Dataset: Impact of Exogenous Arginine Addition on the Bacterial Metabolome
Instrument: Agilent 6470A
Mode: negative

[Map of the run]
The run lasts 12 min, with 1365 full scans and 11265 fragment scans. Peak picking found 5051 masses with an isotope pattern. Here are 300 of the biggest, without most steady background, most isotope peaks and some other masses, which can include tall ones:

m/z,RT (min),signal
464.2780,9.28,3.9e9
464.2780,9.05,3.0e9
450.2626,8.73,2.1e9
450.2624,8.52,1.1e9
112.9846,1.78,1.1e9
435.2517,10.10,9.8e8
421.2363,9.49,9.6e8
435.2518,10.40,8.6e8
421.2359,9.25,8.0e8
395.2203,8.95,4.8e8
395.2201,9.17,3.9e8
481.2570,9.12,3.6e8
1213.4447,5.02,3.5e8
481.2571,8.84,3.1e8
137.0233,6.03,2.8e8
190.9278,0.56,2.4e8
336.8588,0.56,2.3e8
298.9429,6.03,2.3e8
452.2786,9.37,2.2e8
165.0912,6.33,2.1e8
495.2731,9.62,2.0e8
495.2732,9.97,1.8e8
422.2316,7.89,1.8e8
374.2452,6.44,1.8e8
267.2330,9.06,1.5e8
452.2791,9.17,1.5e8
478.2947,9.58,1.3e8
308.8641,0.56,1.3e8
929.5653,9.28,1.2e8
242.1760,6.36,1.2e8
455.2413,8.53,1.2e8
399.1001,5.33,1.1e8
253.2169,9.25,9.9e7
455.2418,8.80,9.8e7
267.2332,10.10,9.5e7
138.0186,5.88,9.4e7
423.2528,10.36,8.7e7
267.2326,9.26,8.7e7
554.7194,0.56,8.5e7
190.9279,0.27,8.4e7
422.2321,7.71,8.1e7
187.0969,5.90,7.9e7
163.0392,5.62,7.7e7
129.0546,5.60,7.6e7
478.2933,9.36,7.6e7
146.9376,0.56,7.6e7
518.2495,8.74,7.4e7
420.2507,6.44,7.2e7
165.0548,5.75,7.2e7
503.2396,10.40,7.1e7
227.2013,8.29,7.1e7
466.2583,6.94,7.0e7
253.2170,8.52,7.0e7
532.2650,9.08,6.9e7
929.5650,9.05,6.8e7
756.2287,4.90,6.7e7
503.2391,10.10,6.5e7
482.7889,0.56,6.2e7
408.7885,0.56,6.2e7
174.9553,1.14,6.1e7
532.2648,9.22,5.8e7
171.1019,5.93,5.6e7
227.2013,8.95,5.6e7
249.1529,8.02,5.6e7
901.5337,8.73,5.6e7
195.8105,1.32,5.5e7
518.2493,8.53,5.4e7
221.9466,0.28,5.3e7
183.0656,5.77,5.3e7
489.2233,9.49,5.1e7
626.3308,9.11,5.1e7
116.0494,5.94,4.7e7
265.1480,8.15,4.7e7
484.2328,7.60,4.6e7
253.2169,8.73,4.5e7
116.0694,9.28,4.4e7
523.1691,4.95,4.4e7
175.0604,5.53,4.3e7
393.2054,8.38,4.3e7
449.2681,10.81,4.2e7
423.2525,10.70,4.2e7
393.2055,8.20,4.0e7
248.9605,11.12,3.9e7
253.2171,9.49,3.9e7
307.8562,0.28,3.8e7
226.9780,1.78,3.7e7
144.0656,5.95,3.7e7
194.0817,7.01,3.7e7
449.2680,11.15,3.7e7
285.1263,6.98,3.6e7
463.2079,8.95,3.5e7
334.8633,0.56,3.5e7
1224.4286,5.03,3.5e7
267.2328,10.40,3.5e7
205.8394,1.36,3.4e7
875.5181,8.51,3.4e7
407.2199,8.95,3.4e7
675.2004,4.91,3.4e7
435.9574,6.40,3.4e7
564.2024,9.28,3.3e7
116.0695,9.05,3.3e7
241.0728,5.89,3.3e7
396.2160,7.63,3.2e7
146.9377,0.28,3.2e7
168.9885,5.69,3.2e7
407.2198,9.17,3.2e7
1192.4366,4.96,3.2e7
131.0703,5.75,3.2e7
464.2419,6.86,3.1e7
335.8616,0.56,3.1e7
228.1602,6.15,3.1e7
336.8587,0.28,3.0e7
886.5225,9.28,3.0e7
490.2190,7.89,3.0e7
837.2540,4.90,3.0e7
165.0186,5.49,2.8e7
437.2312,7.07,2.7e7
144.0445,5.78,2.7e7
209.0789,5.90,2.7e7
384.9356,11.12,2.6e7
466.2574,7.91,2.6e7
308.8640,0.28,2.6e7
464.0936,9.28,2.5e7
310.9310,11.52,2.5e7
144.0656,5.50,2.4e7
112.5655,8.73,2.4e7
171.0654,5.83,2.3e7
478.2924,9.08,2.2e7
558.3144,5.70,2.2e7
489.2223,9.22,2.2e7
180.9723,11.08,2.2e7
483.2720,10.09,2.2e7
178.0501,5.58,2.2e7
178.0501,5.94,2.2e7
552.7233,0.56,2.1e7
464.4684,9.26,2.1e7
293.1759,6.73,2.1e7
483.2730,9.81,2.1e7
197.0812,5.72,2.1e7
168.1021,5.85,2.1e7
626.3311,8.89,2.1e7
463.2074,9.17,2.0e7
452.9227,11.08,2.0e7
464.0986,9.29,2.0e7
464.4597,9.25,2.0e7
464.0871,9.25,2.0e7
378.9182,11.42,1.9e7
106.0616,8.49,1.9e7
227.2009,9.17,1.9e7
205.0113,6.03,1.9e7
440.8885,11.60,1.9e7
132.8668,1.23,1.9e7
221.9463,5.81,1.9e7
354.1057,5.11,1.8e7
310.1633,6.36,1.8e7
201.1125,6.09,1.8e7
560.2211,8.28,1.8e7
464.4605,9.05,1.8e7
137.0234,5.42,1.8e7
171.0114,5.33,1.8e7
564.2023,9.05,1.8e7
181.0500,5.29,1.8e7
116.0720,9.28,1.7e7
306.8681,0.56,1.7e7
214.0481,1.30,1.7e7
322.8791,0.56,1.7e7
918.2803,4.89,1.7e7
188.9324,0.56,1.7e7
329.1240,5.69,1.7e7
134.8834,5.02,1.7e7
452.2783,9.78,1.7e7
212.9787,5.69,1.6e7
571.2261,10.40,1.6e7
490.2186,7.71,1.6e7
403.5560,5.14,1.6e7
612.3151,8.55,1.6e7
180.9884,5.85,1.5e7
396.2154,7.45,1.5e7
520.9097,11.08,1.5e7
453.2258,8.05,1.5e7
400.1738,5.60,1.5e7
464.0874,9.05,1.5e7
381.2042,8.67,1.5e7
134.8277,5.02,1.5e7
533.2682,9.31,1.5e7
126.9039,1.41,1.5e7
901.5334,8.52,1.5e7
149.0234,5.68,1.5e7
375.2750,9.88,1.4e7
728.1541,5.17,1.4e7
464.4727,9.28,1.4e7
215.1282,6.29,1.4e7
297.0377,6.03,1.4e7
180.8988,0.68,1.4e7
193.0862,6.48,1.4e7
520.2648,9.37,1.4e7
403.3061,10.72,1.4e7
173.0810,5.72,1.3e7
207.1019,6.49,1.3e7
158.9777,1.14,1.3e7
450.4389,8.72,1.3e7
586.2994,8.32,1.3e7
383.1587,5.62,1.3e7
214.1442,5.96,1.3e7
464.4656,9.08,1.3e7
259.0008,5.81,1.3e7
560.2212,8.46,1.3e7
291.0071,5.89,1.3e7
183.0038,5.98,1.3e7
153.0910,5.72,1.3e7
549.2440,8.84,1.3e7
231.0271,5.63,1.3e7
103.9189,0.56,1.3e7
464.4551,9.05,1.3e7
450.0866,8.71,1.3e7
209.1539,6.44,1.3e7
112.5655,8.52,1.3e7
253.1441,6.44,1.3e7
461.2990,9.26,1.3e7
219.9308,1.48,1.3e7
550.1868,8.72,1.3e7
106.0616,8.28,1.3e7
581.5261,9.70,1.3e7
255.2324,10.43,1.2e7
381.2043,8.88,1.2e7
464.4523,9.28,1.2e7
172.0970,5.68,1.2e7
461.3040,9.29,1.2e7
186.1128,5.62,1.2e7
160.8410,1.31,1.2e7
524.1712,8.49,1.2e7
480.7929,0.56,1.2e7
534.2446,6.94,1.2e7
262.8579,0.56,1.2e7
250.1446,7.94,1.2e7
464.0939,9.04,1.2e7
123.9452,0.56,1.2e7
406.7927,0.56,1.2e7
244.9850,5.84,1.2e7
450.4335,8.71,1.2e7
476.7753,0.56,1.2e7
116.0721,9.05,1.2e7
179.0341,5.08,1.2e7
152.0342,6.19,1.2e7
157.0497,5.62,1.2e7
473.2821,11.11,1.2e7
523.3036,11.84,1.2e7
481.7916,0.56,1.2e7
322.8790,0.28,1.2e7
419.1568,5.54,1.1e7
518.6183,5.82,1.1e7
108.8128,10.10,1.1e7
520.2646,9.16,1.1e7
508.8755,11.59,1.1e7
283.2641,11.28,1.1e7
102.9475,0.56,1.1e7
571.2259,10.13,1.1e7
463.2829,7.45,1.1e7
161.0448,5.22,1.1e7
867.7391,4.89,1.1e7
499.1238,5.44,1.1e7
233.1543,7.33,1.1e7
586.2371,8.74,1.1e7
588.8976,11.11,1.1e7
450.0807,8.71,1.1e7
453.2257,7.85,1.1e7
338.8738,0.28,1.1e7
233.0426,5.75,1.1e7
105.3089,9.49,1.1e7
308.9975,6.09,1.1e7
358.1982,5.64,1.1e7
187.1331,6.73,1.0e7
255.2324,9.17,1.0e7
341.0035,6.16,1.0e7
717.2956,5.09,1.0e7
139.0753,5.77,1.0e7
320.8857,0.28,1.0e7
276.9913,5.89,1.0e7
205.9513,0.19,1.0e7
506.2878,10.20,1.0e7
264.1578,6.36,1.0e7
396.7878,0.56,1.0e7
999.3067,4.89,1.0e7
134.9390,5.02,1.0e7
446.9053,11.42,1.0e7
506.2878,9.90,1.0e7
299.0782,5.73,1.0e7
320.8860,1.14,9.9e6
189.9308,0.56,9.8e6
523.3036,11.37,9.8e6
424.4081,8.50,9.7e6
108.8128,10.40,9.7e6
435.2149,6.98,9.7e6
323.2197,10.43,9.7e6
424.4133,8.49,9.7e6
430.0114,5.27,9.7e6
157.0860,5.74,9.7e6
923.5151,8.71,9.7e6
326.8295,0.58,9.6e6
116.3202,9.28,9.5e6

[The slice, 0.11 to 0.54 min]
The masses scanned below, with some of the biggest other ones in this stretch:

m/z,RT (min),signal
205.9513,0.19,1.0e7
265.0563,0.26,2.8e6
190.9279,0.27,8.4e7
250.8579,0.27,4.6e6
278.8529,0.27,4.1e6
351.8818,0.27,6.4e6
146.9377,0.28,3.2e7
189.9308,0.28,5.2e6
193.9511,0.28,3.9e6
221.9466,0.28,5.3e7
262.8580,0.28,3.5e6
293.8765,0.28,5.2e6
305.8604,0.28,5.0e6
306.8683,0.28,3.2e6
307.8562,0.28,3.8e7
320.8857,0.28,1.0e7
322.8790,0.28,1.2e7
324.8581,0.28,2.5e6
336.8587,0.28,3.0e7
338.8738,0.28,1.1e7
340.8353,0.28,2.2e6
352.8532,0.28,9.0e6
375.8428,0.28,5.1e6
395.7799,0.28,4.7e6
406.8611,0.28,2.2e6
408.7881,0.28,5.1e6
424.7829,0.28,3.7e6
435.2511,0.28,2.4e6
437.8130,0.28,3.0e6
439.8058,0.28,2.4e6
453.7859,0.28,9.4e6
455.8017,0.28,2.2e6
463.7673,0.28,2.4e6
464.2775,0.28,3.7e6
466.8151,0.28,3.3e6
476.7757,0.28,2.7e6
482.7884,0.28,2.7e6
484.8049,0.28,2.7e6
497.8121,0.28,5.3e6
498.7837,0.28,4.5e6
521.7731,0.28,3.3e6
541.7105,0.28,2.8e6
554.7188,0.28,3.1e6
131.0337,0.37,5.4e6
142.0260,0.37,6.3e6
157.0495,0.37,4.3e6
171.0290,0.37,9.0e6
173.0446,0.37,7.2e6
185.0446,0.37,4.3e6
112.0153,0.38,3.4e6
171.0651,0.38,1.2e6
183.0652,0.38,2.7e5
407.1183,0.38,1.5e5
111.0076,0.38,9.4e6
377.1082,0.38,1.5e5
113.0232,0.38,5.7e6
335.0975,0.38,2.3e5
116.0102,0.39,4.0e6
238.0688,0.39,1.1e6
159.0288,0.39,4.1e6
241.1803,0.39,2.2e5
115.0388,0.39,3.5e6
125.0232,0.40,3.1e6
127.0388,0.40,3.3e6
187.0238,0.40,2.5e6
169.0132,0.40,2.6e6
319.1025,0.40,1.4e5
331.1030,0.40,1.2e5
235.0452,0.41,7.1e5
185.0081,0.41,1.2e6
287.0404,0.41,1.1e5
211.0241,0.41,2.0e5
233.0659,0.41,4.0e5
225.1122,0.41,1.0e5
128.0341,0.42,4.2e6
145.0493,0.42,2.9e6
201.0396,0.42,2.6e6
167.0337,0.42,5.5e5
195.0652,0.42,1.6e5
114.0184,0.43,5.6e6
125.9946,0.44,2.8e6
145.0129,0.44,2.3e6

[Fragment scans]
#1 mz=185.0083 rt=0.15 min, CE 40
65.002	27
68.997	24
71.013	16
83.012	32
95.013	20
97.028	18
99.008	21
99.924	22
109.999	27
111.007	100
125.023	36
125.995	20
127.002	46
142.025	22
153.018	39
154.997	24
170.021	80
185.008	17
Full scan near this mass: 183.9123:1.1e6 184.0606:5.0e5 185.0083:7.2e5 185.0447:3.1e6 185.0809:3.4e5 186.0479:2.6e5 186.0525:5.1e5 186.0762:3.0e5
Tentative composition C7H5O6-. Confidence 0.84. The spectrum may be mixed.
Peak formulas, by exact mass:
  65.002: C4HO-
  68.997: C3HO2-
  71.013: C3H3O2-
  83.012: C4H3O2-
  95.013: C5H3O2-
  97.028: C5H5O2-
  99.008: C4H3O3-
  111.007: C5H3O3-
  127.002: C5H3O4-
  185.008: precursor

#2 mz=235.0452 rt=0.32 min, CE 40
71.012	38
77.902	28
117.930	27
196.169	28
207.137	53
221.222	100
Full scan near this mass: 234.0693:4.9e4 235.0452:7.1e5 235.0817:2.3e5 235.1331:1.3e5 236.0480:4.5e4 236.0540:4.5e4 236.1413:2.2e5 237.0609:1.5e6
Tentative composition C8H11O8-. This ion alone may not settle the call. Some main peaks are unassigned, so the spectrum may be mixed.

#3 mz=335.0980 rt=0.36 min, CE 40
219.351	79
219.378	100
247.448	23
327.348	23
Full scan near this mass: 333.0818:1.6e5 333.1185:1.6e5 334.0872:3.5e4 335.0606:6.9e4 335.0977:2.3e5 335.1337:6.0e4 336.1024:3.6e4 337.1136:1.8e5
Tentative composition C13H19O10-. This ion alone may not settle the call. Some main peaks are unassigned, so the spectrum may be mixed.

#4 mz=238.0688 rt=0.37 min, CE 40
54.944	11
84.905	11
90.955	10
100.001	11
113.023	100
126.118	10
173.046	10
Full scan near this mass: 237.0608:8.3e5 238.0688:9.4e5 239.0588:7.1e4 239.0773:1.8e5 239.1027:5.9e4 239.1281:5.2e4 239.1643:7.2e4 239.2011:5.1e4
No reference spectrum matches. Ranked ion formulas (unconfirmed): C9H11F3NO3-, score 0.09.

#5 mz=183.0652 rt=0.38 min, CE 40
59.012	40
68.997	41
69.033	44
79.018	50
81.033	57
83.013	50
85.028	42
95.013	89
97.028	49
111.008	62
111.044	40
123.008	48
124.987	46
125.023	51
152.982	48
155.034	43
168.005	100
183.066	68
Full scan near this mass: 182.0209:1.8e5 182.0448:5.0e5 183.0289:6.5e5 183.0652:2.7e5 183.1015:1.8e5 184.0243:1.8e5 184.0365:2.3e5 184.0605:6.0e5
Tentative composition C9H11O4-. Confidence 0.81. The spectrum may be mixed.
Peak formulas, by exact mass:
  59.012: C2H3O2-
  68.997: C3HO2-
  69.033: C4H5O-
  79.018: C5H3O-
  81.033: C5H5O-
  83.013: C4H3O2-
  85.028: C4H5O2-
  95.013: C5H3O2-
  97.028: C5H5O2-
  111.008: C5H3O3-
  111.044: C6H7O2-
  125.023: C6H5O3-
  155.034: C7H7O4-
  183.066: precursor

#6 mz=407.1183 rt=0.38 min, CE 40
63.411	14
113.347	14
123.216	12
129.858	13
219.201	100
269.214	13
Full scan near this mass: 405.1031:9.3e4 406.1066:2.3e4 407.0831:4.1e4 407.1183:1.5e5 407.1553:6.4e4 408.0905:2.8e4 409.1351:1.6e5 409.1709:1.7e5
Tentative composition C16H23O12-. This ion alone may not settle the call. Some main peaks are unassigned, so the spectrum may be mixed.

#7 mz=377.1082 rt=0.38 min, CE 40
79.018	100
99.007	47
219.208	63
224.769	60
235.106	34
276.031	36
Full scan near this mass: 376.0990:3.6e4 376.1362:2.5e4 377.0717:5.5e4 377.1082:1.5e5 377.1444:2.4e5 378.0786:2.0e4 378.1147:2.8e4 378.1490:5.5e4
Tentative composition C15H21O11-. A better scan would help confirm this. Some main peaks are unassigned, so the spectrum may be mixed. The spectrum may be mixed.

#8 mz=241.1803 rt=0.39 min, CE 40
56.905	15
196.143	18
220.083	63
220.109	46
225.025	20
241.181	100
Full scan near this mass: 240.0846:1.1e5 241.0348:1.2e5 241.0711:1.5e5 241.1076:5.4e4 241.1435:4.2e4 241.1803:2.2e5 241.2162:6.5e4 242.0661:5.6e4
Tentative composition C14H25O3-. A better scan would help confirm this. The spectrum may be mixed.

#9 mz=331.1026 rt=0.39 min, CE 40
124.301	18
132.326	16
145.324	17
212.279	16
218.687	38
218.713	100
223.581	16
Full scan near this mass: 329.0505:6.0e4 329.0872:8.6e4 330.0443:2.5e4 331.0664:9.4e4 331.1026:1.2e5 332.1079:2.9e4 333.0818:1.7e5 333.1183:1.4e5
Tentative composition C14H19O9-. This ion alone may not settle the call. Some main peaks are unassigned, so the spectrum may be mixed.

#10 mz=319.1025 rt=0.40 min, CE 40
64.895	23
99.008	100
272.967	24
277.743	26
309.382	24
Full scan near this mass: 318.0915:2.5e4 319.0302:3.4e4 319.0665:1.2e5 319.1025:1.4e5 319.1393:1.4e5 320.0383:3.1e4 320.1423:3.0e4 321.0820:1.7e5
Tentative composition C13H19O9-. A better scan would help confirm this. Confidence 0.79. The spectrum may be mixed.
Peak formulas, by exact mass:
  99.008: C4H3O3-

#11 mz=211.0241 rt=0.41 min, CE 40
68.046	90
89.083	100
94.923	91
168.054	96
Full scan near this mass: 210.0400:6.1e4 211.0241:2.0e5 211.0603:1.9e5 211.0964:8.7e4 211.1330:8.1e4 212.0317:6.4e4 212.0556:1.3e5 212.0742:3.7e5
Tentative composition C9H7O6-. A better scan would help confirm this. The spectrum may be mixed.

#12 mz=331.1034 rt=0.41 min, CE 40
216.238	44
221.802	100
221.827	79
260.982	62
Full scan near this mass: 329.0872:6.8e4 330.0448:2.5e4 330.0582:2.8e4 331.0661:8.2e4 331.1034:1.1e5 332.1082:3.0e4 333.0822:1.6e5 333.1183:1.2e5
Tentative composition C14H19O9-. This ion alone may not settle the call. Some main peaks are unassigned, so the spectrum may be mixed.

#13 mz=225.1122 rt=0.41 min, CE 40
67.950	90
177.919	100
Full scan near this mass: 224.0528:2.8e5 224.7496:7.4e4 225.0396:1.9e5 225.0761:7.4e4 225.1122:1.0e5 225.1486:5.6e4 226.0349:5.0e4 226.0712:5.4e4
Tentative composition C12H17O4-. A better scan would help confirm this. The spectrum may be mixed.

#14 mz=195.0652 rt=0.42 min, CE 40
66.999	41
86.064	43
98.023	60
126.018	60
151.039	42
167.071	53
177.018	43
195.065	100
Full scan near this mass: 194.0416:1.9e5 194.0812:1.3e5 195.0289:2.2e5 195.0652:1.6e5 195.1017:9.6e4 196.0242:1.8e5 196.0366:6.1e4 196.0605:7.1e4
Tentative composition C10H11O4-. A better scan would help confirm this. The spectrum may be mixed.

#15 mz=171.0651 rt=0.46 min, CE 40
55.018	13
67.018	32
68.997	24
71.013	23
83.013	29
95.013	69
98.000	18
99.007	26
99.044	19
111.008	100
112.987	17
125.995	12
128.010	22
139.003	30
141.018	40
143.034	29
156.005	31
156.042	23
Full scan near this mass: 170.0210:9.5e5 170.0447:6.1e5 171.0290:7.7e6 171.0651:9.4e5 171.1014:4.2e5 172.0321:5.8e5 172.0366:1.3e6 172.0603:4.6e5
Tentative composition C8H11O4-. Confidence 0.83. The spectrum may be mixed.
Peak formulas, by exact mass:
  55.018: C3H3O-
  67.018: C4H3O-
  68.997: C3HO2-
  71.013: C3H3O2-
  83.013: C4H3O2-
  95.013: C5H3O2-
  99.007: C4H3O3-
  99.044: C5H7O2-
  111.008: C5H3O3-
  112.987: C4HO4-
  141.018: C6H5O4-
  143.034: C6H7O4-

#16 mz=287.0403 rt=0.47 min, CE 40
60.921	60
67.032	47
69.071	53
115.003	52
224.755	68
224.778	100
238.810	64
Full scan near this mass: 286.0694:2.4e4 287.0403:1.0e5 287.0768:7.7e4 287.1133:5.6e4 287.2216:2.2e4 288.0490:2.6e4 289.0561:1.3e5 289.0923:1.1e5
Reads as inorganic or metal-containing ion. Confidence 0.65. The spectrum may be mixed.

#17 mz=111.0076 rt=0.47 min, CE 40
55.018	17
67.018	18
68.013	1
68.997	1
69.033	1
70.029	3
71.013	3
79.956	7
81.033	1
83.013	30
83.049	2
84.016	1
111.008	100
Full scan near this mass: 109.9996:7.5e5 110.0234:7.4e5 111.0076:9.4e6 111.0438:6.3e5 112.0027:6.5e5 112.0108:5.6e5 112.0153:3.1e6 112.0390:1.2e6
Tentative composition C5H3O3-. Confidence 0.75.
Peak formulas, by exact mass:
  55.018: C3H3O-
  67.018: C4H3O-
  68.997: C3HO2-
  83.013: C4H3O2-
  111.008: precursor

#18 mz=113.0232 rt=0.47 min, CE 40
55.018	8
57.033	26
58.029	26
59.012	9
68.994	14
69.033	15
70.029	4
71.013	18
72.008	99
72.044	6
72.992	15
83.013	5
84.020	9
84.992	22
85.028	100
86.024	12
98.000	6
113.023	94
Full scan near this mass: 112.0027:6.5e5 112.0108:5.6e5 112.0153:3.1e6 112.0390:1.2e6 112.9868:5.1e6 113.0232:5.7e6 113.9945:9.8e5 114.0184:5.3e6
Tentative composition C5H5O3-. Possibly formed in the source. Confidence 0.80. The spectrum may be mixed.
Peak formulas, by exact mass:
  55.018: C3H3O-
  57.033: C3H5O-
  59.012: C2H3O2-
  69.033: C4H5O-
  71.013: C3H3O2-
  72.992: C2HO3-
  83.013: C4H3O2-
  84.992: C3HO3-
  85.028: C4H5O2-
  113.023: precursor

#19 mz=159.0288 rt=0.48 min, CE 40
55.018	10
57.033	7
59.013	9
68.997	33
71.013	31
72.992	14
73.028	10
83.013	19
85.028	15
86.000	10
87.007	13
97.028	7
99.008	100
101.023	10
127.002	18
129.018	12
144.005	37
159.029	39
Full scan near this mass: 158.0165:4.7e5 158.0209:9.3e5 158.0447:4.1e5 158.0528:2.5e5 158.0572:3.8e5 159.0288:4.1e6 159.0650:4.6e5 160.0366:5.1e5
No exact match. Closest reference: 1,6-anhydro-b-glucose, OC1C2COC(O2)C(O)C1O ([M-H]- 161.0455), shifted by -2.0157 (-H2). Ion C6H7O5-, neutral C6H8O5. The formula is firmer than the structure.
Peak formulas, by exact mass:
  55.018: C3H3O-
  57.033: C3H5O-
  59.013: C2H3O2-
  68.997: C3HO2-
  71.013: C3H3O2-
  73.028: C3H5O2-
  83.013: C4H3O2-
  85.028: C4H5O2-
  87.007: C3H3O3-
  97.028: C5H5O2-
  99.008: C4H3O3-
  101.023: C4H5O3-
  129.018: C5H5O4-
  159.029: precursor

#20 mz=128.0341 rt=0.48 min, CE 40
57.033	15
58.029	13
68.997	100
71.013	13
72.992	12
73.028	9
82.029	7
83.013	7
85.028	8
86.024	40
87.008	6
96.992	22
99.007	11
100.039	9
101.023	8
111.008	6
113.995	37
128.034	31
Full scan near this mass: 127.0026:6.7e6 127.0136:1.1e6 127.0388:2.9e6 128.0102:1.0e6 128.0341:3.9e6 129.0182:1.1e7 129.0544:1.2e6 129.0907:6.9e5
Tentative composition C5H6NO3-. Confidence 0.77.
Peak formulas, by exact mass:
  57.033: C3H5O-
  58.029: C2H4NO-
  68.997: C3HO2-
  71.013: C3H3O2-
  72.992: C2HO3-
  73.028: C3H5O2-
  82.029: C4H4NO-
  83.013: C4H3O2-
  85.028: C4H5O2-
  86.024: C3H4NO2-
  87.008: C3H3O3-
  96.992: C4HO3-
  99.007: C4H3O3-
  100.039: C4H6NO2-
  101.023: C4H5O3-
  111.008: C5H3O3-
  128.034: precursor

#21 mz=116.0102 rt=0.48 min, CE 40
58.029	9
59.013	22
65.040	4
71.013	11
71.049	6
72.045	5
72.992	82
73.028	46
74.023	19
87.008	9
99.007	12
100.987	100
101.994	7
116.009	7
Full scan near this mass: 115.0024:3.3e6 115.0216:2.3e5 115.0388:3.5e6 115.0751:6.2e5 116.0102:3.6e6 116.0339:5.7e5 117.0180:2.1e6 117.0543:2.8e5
Tentative composition C2H2N3O3-. Some main peaks are unassigned, so the spectrum may be mixed.

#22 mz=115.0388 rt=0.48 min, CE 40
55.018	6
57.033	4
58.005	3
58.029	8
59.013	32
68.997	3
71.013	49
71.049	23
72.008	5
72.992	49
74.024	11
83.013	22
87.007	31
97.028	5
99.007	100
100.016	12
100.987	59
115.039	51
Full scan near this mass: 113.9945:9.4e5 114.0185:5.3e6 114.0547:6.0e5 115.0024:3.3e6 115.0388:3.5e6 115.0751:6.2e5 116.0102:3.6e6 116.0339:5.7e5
Tentative composition C5H7O3-. Confidence 0.77. The spectrum may be mixed.
Peak formulas, by exact mass:
  55.018: C3H3O-
  57.033: C3H5O-
  59.013: C2H3O2-
  71.013: C3H3O2-
  71.049: C4H7O-
  72.992: C2HO3-
  83.013: C4H3O2-
  87.007: C3H3O3-
  97.028: C5H5O2-
  99.007: C4H3O3-
  115.039: precursor

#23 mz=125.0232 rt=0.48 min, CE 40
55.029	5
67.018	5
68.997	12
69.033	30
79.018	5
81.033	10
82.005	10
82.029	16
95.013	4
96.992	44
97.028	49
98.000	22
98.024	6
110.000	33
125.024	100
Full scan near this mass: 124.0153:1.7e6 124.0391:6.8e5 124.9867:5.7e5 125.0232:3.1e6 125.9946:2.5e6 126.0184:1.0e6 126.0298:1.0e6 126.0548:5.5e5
Ion formula C6H5O3-; adduct and structure open. Confidence 0.91.
Peak formulas, by exact mass:
  67.018: C4H3O-
  68.997: C3HO2-
  69.033: C4H5O-
  79.018: C5H3O-
  81.033: C5H5O-
  95.013: C5H3O2-
  96.992: C4HO3-
  97.028: C5H5O2-
  125.024: precursor

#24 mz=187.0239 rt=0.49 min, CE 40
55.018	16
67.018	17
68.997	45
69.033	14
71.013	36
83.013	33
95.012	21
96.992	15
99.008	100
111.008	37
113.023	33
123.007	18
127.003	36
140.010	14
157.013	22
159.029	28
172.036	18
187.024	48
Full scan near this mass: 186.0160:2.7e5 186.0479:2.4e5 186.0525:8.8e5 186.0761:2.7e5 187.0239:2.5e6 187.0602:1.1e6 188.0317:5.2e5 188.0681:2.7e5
Ion formula C7H7O6-; adduct and structure open. Confidence 0.91.
Peak formulas, by exact mass:
  55.018: C3H3O-
  67.018: C4H3O-
  68.997: C3HO2-
  69.033: C4H5O-
  71.013: C3H3O2-
  83.013: C4H3O2-
  95.012: C5H3O2-
  96.992: C4HO3-
  99.008: C4H3O3-
  111.008: C5H3O3-
  113.023: C5H5O3-
  127.003: C5H3O4-
  157.013: C6H5O5-
  159.029: C6H7O5-
  187.024: precursor

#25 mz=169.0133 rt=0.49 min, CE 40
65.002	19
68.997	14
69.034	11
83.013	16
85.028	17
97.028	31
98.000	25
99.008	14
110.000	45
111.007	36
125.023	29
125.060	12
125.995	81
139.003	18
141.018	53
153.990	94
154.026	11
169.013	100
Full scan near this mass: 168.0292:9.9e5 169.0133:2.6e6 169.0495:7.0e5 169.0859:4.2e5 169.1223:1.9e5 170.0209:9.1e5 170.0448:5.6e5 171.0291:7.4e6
Ion formula C7H5O5-; adduct and structure open. Confidence 0.92.
Peak formulas, by exact mass:
  65.002: C4HO-
  68.997: C3HO2-
  69.034: C4H5O-
  83.013: C4H3O2-
  85.028: C4H5O2-
  97.028: C5H5O2-
  99.008: C4H3O3-
  111.007: C5H3O3-
  125.023: C6H5O3-
  141.018: C6H5O4-
  169.013: precursor

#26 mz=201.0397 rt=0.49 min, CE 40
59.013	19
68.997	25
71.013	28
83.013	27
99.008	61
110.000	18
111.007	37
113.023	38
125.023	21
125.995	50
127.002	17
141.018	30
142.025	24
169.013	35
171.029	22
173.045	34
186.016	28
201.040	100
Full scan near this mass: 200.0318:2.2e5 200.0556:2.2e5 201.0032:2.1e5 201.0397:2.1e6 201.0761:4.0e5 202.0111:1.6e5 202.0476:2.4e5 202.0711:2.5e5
Tentative composition C8H9O6-. Confidence 0.80.
Peak formulas, by exact mass:
  59.013: C2H3O2-
  68.997: C3HO2-
  71.013: C3H3O2-
  83.013: C4H3O2-
  99.008: C4H3O3-
  111.007: C5H3O3-
  113.023: C5H5O3-
  125.023: C6H5O3-
  127.002: C5H3O4-
  141.018: C6H5O4-
  169.013: C7H5O5-
  171.029: C7H7O5-
  173.045: C7H9O5-
  201.040: precursor

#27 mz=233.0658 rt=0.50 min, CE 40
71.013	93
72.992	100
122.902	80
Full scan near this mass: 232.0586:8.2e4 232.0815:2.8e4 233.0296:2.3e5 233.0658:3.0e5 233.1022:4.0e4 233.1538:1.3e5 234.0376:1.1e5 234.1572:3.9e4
Ion formula C9H13O7-; adduct and structure open. This ion alone may not settle the call. Confidence 0.92.
Peak formulas, by exact mass:
  71.013: C3H3O2-
  72.992: C2HO3-

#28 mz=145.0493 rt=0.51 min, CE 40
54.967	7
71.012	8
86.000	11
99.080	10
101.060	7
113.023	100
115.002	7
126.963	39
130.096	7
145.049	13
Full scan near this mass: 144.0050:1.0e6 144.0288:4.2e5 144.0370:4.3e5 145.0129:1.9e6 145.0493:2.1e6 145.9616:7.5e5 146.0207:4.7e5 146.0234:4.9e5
Ion formula C6H9O4-; adduct and structure open. Confidence 0.90.
Peak formulas, by exact mass:
  71.012: C3H3O2-
  101.060: C5H9O2-
  113.023: C5H5O3-
  115.002: C4H3O4-
  145.049: precursor

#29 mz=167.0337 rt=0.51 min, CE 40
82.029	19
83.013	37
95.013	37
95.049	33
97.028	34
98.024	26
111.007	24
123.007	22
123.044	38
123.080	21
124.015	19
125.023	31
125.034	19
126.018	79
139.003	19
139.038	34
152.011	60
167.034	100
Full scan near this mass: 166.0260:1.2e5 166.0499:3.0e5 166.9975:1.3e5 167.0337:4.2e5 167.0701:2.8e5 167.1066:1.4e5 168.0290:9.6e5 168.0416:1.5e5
Tentative composition C8H7O4-. Confidence 0.84. The spectrum may be mixed.
Peak formulas, by exact mass:
  83.013: C4H3O2-
  95.013: C5H3O2-
  95.049: C6H7O-
  97.028: C5H5O2-
  111.007: C5H3O3-
  123.044: C7H7O2-
  125.023: C6H5O3-
  139.038: C7H7O3-
  167.034: precursor

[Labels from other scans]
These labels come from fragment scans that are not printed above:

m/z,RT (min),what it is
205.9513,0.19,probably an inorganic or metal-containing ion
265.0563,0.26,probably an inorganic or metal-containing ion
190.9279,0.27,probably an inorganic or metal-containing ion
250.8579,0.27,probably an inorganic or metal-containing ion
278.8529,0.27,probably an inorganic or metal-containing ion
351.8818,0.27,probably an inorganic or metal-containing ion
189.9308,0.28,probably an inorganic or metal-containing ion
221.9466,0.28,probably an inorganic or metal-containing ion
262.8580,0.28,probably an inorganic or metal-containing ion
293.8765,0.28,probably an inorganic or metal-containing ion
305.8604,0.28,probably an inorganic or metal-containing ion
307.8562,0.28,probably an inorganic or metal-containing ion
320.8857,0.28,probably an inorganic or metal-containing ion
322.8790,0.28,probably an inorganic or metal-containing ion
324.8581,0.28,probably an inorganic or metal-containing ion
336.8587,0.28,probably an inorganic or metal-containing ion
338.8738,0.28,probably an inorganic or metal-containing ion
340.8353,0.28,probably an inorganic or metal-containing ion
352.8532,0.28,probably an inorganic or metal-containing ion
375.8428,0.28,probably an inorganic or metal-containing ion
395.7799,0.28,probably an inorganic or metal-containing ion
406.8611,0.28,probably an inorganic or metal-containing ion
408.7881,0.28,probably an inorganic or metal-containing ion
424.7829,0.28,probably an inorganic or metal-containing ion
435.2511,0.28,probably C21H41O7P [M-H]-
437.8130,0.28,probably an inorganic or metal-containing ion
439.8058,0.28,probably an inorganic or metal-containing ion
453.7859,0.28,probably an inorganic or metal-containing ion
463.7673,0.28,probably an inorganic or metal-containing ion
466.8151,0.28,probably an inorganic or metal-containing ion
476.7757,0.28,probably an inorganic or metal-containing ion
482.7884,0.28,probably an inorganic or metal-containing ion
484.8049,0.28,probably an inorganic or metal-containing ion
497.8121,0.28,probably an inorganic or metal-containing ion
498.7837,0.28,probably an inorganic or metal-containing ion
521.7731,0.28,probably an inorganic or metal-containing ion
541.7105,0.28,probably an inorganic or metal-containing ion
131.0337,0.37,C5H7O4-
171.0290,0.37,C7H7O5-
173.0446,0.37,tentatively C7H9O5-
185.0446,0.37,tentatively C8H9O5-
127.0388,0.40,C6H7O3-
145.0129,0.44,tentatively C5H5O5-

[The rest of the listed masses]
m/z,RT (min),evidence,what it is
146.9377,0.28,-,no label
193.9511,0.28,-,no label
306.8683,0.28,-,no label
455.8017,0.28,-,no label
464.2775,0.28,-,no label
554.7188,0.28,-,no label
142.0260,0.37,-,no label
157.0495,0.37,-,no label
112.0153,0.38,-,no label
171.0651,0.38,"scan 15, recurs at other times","tentatively C8H11O4- (the spectrum may be mixed) (perhaps background, or a peak's tail)"
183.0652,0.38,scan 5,tentatively C9H11O4- (the spectrum may be mixed)
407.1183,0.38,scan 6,tentatively C16H23O12- (the spectrum may be mixed)
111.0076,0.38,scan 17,tentatively C5H3O3-
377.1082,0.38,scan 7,tentatively C15H21O11- (the spectrum may be mixed)
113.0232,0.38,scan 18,tentatively C5H5O3- (the spectrum may be mixed)
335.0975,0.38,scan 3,tentatively C13H19O10- (the spectrum may be mixed)
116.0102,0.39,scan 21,tentatively C2H2N3O3- (the spectrum may be mixed)
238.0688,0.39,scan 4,no label
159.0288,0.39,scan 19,probably C6H8O5 [M-H]-
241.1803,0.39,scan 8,tentatively C14H25O3- (the spectrum may be mixed)
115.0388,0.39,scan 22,tentatively C5H7O3- (the spectrum may be mixed)
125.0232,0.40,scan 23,C6H5O3-
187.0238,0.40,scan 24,C7H7O6-
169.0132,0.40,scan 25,C7H5O5-
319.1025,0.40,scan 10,tentatively C13H19O9- (the spectrum may be mixed)
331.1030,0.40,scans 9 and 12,tentatively C14H19O9- (the spectrum may be mixed)
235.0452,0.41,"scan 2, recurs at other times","tentatively C8H11O8- (the spectrum may be mixed) (perhaps background, or a peak's tail)"
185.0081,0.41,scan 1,tentatively C7H5O6- (the spectrum may be mixed)
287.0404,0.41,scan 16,probably an inorganic or metal-containing ion
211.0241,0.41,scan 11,tentatively C9H7O6- (the spectrum may be mixed)
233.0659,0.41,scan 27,probably C9H13O7-
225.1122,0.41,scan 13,tentatively C12H17O4- (the spectrum may be mixed)
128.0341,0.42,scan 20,tentatively C5H6NO3-
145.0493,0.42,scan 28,C6H9O4-
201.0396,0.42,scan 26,tentatively C8H9O6-
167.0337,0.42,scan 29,tentatively C8H7O4- (the spectrum may be mixed)
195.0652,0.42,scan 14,tentatively C10H11O4- (the spectrum may be mixed)
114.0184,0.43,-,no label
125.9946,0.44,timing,probably an in-source fragment of the molecule that gives 201.0396 (tentatively C8H9O6-)